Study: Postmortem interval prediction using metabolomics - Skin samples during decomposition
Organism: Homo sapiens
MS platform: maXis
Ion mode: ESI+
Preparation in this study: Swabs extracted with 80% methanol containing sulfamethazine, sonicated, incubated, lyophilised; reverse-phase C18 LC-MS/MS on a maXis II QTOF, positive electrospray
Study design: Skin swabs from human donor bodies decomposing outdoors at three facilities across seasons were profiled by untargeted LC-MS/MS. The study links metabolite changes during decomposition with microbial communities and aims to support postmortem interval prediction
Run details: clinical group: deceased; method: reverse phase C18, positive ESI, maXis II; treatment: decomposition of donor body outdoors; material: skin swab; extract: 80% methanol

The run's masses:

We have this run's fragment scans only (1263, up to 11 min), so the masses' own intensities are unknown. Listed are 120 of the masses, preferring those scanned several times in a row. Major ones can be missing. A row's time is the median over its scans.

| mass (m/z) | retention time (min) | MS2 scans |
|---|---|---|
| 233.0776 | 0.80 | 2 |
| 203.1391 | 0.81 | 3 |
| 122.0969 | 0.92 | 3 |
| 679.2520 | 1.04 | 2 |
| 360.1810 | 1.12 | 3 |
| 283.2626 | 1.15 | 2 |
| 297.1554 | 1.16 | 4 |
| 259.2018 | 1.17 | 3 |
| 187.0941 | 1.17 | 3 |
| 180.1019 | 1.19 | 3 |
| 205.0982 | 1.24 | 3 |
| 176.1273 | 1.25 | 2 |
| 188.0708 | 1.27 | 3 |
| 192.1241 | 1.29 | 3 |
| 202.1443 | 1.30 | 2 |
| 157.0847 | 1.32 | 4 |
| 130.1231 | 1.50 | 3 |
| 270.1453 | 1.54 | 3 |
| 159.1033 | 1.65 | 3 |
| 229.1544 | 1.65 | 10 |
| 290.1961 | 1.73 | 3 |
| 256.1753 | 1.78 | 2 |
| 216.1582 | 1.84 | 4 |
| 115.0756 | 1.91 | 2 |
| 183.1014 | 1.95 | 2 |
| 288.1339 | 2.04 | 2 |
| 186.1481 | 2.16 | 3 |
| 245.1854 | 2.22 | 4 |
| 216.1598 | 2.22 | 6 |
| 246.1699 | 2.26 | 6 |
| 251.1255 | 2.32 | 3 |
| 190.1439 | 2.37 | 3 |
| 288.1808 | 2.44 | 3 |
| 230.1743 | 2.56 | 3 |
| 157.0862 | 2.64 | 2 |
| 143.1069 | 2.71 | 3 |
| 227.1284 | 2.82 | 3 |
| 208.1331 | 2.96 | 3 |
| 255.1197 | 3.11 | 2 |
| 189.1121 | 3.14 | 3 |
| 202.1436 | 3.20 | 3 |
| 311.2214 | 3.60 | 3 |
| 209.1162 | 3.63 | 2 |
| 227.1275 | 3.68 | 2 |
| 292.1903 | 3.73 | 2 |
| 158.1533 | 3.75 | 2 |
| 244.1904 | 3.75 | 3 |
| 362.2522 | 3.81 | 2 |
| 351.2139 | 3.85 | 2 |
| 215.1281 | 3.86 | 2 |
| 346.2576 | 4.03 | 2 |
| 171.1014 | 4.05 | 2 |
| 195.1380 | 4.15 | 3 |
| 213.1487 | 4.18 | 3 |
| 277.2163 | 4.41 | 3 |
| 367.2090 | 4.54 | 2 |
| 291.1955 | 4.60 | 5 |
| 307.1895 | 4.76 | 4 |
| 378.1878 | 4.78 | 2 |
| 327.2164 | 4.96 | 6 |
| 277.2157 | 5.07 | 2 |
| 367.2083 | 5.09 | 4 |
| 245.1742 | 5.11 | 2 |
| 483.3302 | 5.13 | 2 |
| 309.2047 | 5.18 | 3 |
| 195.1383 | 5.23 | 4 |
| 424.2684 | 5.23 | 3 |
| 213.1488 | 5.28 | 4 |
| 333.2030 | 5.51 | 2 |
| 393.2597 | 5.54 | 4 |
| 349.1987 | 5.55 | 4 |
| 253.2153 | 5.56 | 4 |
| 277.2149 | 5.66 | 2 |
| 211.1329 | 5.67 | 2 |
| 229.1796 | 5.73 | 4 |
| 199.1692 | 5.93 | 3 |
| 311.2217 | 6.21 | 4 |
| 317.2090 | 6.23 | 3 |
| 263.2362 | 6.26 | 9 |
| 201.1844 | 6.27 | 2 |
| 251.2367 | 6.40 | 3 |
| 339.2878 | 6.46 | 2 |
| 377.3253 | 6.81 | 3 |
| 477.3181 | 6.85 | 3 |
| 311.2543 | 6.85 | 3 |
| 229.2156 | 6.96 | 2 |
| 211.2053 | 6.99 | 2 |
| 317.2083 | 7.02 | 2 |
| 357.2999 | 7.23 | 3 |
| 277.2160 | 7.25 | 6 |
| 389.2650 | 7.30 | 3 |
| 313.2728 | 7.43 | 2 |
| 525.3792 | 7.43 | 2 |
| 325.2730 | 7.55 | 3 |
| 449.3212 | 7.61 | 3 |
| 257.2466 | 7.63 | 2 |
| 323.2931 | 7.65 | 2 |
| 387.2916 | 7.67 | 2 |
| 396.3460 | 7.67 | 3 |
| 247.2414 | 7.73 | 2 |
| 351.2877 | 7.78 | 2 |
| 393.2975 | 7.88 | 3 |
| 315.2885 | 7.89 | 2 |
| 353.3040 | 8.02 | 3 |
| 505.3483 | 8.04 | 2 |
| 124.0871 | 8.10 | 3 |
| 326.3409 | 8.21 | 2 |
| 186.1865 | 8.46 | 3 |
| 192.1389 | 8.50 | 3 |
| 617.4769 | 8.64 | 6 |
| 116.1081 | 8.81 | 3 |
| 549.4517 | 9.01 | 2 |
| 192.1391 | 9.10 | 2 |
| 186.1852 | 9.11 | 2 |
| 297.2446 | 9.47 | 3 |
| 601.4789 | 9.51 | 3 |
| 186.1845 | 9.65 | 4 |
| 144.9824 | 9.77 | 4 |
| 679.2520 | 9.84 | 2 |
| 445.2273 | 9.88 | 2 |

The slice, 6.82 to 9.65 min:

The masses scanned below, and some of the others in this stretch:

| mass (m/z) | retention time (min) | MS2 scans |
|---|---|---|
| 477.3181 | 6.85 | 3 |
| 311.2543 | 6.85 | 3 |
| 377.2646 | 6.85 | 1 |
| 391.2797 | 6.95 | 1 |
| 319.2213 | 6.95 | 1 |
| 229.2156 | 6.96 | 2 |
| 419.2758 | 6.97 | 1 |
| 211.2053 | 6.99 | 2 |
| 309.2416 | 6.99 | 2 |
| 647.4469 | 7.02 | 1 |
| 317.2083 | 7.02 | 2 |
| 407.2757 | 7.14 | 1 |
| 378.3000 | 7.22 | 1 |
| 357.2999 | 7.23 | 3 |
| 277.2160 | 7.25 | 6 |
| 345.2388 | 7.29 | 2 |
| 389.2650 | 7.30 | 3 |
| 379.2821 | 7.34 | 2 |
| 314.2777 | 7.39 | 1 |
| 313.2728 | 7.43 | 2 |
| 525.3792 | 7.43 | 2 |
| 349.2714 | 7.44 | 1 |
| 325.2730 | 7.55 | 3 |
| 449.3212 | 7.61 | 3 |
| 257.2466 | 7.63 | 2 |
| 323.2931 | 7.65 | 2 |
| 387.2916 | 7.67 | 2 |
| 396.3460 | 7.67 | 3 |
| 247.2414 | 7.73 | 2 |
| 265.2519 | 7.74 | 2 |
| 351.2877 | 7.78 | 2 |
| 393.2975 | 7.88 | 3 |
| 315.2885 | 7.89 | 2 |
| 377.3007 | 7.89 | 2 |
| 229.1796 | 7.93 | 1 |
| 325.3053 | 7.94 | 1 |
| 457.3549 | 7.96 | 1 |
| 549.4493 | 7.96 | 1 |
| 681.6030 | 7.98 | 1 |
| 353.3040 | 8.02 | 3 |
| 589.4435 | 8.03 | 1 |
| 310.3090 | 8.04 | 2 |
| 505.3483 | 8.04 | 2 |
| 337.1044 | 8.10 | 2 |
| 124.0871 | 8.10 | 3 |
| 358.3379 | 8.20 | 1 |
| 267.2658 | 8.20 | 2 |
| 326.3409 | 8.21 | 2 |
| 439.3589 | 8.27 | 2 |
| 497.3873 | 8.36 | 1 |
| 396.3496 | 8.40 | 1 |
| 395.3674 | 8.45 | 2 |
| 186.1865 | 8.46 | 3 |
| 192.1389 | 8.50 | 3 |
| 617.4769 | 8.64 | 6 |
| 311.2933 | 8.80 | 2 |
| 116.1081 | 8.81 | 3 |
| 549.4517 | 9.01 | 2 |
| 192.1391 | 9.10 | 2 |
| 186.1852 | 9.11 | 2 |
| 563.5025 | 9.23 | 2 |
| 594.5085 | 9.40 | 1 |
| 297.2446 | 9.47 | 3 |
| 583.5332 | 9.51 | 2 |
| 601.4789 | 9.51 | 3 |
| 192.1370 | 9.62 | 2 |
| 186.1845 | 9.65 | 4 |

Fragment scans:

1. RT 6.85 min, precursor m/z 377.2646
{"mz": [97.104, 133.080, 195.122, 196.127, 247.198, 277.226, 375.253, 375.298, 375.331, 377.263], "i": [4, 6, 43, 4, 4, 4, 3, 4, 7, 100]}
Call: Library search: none. No formula scored well.

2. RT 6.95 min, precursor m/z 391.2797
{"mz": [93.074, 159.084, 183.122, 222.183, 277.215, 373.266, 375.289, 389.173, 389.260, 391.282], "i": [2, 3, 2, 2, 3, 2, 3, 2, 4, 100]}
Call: Best ion formula, uncertain: C22H40NaO4+. This ion alone may not settle the call.

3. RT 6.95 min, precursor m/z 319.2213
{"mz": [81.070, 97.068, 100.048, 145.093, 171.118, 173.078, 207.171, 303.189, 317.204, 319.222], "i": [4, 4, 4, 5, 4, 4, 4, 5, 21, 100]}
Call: Composition C18H32NaO3+; not identified further. This ion alone may not settle the call.

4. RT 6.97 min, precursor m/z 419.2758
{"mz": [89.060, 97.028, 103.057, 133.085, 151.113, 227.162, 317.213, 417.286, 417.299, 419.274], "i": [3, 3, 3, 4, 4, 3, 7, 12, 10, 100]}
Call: Best ion formula, uncertain: C23H40NaO5+. This ion alone may not settle the call.

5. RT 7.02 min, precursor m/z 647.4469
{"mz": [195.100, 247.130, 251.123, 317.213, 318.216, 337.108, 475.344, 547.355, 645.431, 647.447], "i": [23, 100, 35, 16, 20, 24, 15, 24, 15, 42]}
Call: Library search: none. Ranked ion formulas (unconfirmed): C36H64NaO8+ 0.09.

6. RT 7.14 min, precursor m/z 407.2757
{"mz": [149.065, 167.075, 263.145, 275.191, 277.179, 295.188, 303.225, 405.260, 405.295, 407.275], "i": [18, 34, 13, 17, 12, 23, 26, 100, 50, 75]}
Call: Best ion formula, uncertain: C22H40NaO5+. This ion alone may not settle the call.

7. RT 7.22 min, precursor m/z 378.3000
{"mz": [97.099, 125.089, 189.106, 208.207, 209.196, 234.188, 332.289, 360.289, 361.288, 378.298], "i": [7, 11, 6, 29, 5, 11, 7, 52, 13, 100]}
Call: Best ion formula, uncertain: C23H40NO3+. (p = 0.81).
Annotated peaks:
208.207 C14H26N+
234.188 C15H24NO+
360.289 C23H38NO2+ (H2O lost)
378.298 C23H40NO3+ (precursor)

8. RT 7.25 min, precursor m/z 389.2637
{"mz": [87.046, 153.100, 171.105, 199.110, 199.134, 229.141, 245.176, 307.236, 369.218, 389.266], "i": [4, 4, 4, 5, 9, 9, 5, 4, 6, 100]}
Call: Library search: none. No formula scored well. Small ions: 87.046 C4H7O2+.

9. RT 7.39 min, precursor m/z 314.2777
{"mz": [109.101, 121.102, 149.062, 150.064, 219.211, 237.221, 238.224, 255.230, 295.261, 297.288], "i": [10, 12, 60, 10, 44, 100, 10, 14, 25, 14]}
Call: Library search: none. Ranked ion formulas (unconfirmed): C17H36N3O2+ 0.09.

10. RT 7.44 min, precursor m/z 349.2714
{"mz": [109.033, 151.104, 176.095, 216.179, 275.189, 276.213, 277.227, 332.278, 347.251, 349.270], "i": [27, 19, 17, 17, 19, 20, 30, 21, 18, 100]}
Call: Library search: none. No formula scored well.

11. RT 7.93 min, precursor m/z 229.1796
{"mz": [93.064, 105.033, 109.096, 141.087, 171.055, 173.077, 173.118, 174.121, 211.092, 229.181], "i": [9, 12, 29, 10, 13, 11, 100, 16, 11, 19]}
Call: Best ion formula, uncertain: C13H25O3+. The call may need more than this one scan.

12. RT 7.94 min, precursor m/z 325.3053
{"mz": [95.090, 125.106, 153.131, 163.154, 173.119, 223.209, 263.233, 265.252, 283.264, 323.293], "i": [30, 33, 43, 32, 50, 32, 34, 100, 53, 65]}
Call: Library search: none. No formula scored well.

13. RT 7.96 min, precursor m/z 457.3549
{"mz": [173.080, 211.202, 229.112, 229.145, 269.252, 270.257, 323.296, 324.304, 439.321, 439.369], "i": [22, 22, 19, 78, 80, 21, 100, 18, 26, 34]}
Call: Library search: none. No formula scored well.

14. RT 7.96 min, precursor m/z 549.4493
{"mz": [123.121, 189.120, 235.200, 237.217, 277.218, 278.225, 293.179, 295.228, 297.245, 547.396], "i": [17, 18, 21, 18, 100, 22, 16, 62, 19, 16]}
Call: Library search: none. No formula scored well.

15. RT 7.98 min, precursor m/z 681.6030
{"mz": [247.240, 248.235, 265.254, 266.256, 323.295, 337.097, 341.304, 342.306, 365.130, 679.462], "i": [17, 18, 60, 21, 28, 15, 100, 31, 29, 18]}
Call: Best ion formula, uncertain: C42H81O6+. (p = 0.78).
Annotated peaks:
247.240 C18H31+
265.254 C18H33O+
323.295 C21H39O2+
341.304 C21H41O3+

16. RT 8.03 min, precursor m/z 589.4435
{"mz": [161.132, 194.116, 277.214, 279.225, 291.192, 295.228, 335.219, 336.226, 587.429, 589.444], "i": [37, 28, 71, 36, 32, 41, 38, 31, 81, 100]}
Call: Best ion formula, uncertain: C36H61O6+. (p = 0.54).
Annotated peaks:
161.132 C12H17+
277.214 C18H29O2+
291.192 C18H27O3+
295.228 C18H31O3+
335.219 C20H31O4+
589.444 C36H61O6+ (precursor)

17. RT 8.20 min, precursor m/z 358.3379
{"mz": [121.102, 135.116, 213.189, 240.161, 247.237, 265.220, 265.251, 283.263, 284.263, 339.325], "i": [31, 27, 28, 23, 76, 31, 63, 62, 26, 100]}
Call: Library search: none. No formula scored well. Small ions: 121.102 C9H13+.

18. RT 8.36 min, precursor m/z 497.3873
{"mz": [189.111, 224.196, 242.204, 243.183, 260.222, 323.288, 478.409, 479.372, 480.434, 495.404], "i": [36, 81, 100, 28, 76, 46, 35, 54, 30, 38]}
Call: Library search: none. No formula scored well.

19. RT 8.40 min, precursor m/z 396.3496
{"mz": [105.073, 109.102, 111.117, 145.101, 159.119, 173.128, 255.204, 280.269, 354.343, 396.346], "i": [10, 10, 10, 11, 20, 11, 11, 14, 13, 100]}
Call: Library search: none. No formula scored well. Precursor loses C2H2O to 354.343. Small ions: 111.117 C8H15+, 109.102 C8H13+.

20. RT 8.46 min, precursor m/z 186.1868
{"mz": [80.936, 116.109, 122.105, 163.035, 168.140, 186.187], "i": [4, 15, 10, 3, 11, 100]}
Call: Composition C11H24NO+; not identified further. This scan alone may not settle the call.

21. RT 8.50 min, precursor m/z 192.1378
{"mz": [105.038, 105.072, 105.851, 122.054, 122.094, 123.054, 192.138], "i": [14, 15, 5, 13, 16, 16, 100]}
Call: Best ion formula, uncertain: C12H18NO+.

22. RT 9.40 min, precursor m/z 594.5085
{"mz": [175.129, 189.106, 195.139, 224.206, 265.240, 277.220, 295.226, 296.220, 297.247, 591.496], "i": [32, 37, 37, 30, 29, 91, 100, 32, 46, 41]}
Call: Best ion formula, uncertain: C36H68NO5+. (p = 0.81).
Annotated peaks:
195.139 C12H19O2+
295.226 C18H31O3+
296.220 C17H30NO3+

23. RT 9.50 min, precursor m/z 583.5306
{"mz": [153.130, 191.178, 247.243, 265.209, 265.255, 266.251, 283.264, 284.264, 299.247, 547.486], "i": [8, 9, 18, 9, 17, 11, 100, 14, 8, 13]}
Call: Best ion formula, uncertain: C36H71O5+. This ion alone may not settle the call. (p = 0.51).
Annotated peaks:
191.178 C14H23+
247.243 C18H31+
265.255 C18H33O+
283.264 C18H35O2+

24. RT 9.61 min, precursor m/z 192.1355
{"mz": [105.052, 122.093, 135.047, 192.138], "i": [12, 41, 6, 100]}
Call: Composition C12H18NO+; not identified further. This scan alone may not settle the call.

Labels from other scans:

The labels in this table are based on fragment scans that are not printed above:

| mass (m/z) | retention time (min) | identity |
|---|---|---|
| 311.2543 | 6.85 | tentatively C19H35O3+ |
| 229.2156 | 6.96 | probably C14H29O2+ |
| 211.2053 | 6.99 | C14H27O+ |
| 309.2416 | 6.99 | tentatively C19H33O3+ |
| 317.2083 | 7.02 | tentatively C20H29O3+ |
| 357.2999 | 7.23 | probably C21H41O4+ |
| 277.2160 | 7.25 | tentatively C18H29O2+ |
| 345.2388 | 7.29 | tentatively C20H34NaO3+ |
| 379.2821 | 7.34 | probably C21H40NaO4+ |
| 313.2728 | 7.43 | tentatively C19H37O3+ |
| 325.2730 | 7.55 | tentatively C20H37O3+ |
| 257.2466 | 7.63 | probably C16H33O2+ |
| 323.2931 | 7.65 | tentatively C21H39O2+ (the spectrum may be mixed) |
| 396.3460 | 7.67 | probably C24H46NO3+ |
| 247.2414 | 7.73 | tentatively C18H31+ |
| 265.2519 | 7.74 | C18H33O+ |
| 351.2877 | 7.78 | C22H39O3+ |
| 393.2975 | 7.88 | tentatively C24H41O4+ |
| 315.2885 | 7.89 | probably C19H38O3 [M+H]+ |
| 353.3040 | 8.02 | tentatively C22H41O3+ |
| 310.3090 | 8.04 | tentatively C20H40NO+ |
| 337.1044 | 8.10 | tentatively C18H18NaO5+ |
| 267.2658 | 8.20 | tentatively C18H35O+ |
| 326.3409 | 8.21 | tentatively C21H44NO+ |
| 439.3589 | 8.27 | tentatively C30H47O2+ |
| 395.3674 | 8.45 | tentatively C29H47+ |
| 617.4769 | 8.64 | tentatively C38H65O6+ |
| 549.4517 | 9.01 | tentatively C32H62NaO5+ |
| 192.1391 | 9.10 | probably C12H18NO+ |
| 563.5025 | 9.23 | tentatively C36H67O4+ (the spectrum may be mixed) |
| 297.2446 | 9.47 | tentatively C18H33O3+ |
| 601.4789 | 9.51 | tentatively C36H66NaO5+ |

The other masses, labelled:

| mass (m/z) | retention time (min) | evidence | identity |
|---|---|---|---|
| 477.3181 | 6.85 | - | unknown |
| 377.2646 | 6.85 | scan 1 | unknown |
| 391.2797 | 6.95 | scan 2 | tentatively C22H40NaO4+ |
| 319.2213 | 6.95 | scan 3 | probably C18H32NaO3+ |
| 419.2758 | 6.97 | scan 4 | tentatively C23H40NaO5+ |
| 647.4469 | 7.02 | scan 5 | unknown |
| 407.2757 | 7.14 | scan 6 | tentatively C22H40NaO5+ |
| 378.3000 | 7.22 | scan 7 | tentatively C23H40NO3+ |
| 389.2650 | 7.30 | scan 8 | unknown |
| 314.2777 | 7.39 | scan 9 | unknown |
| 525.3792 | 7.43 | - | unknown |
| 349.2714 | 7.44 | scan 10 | unknown |
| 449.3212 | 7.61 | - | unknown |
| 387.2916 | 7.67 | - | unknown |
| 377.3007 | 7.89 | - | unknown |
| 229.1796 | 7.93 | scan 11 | tentatively C13H25O3+ |
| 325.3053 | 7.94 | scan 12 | unknown |
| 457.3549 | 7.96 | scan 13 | unknown |
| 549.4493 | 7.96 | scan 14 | unknown |
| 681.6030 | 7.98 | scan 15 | tentatively C42H81O6+ |
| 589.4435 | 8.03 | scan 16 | tentatively C36H61O6+ |
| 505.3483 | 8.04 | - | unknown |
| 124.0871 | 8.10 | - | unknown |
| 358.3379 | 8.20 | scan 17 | unknown |
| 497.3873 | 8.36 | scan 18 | unknown |
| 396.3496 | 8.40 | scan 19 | unknown |
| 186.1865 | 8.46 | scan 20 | probably C11H24NO+ |
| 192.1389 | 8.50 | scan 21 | tentatively C12H18NO+ |
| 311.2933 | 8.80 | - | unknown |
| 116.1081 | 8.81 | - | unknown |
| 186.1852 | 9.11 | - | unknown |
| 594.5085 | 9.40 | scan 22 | tentatively C36H68NO5+ |
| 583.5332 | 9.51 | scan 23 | tentatively C36H71O5+ |
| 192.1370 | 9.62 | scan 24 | probably C12H18NO+ |
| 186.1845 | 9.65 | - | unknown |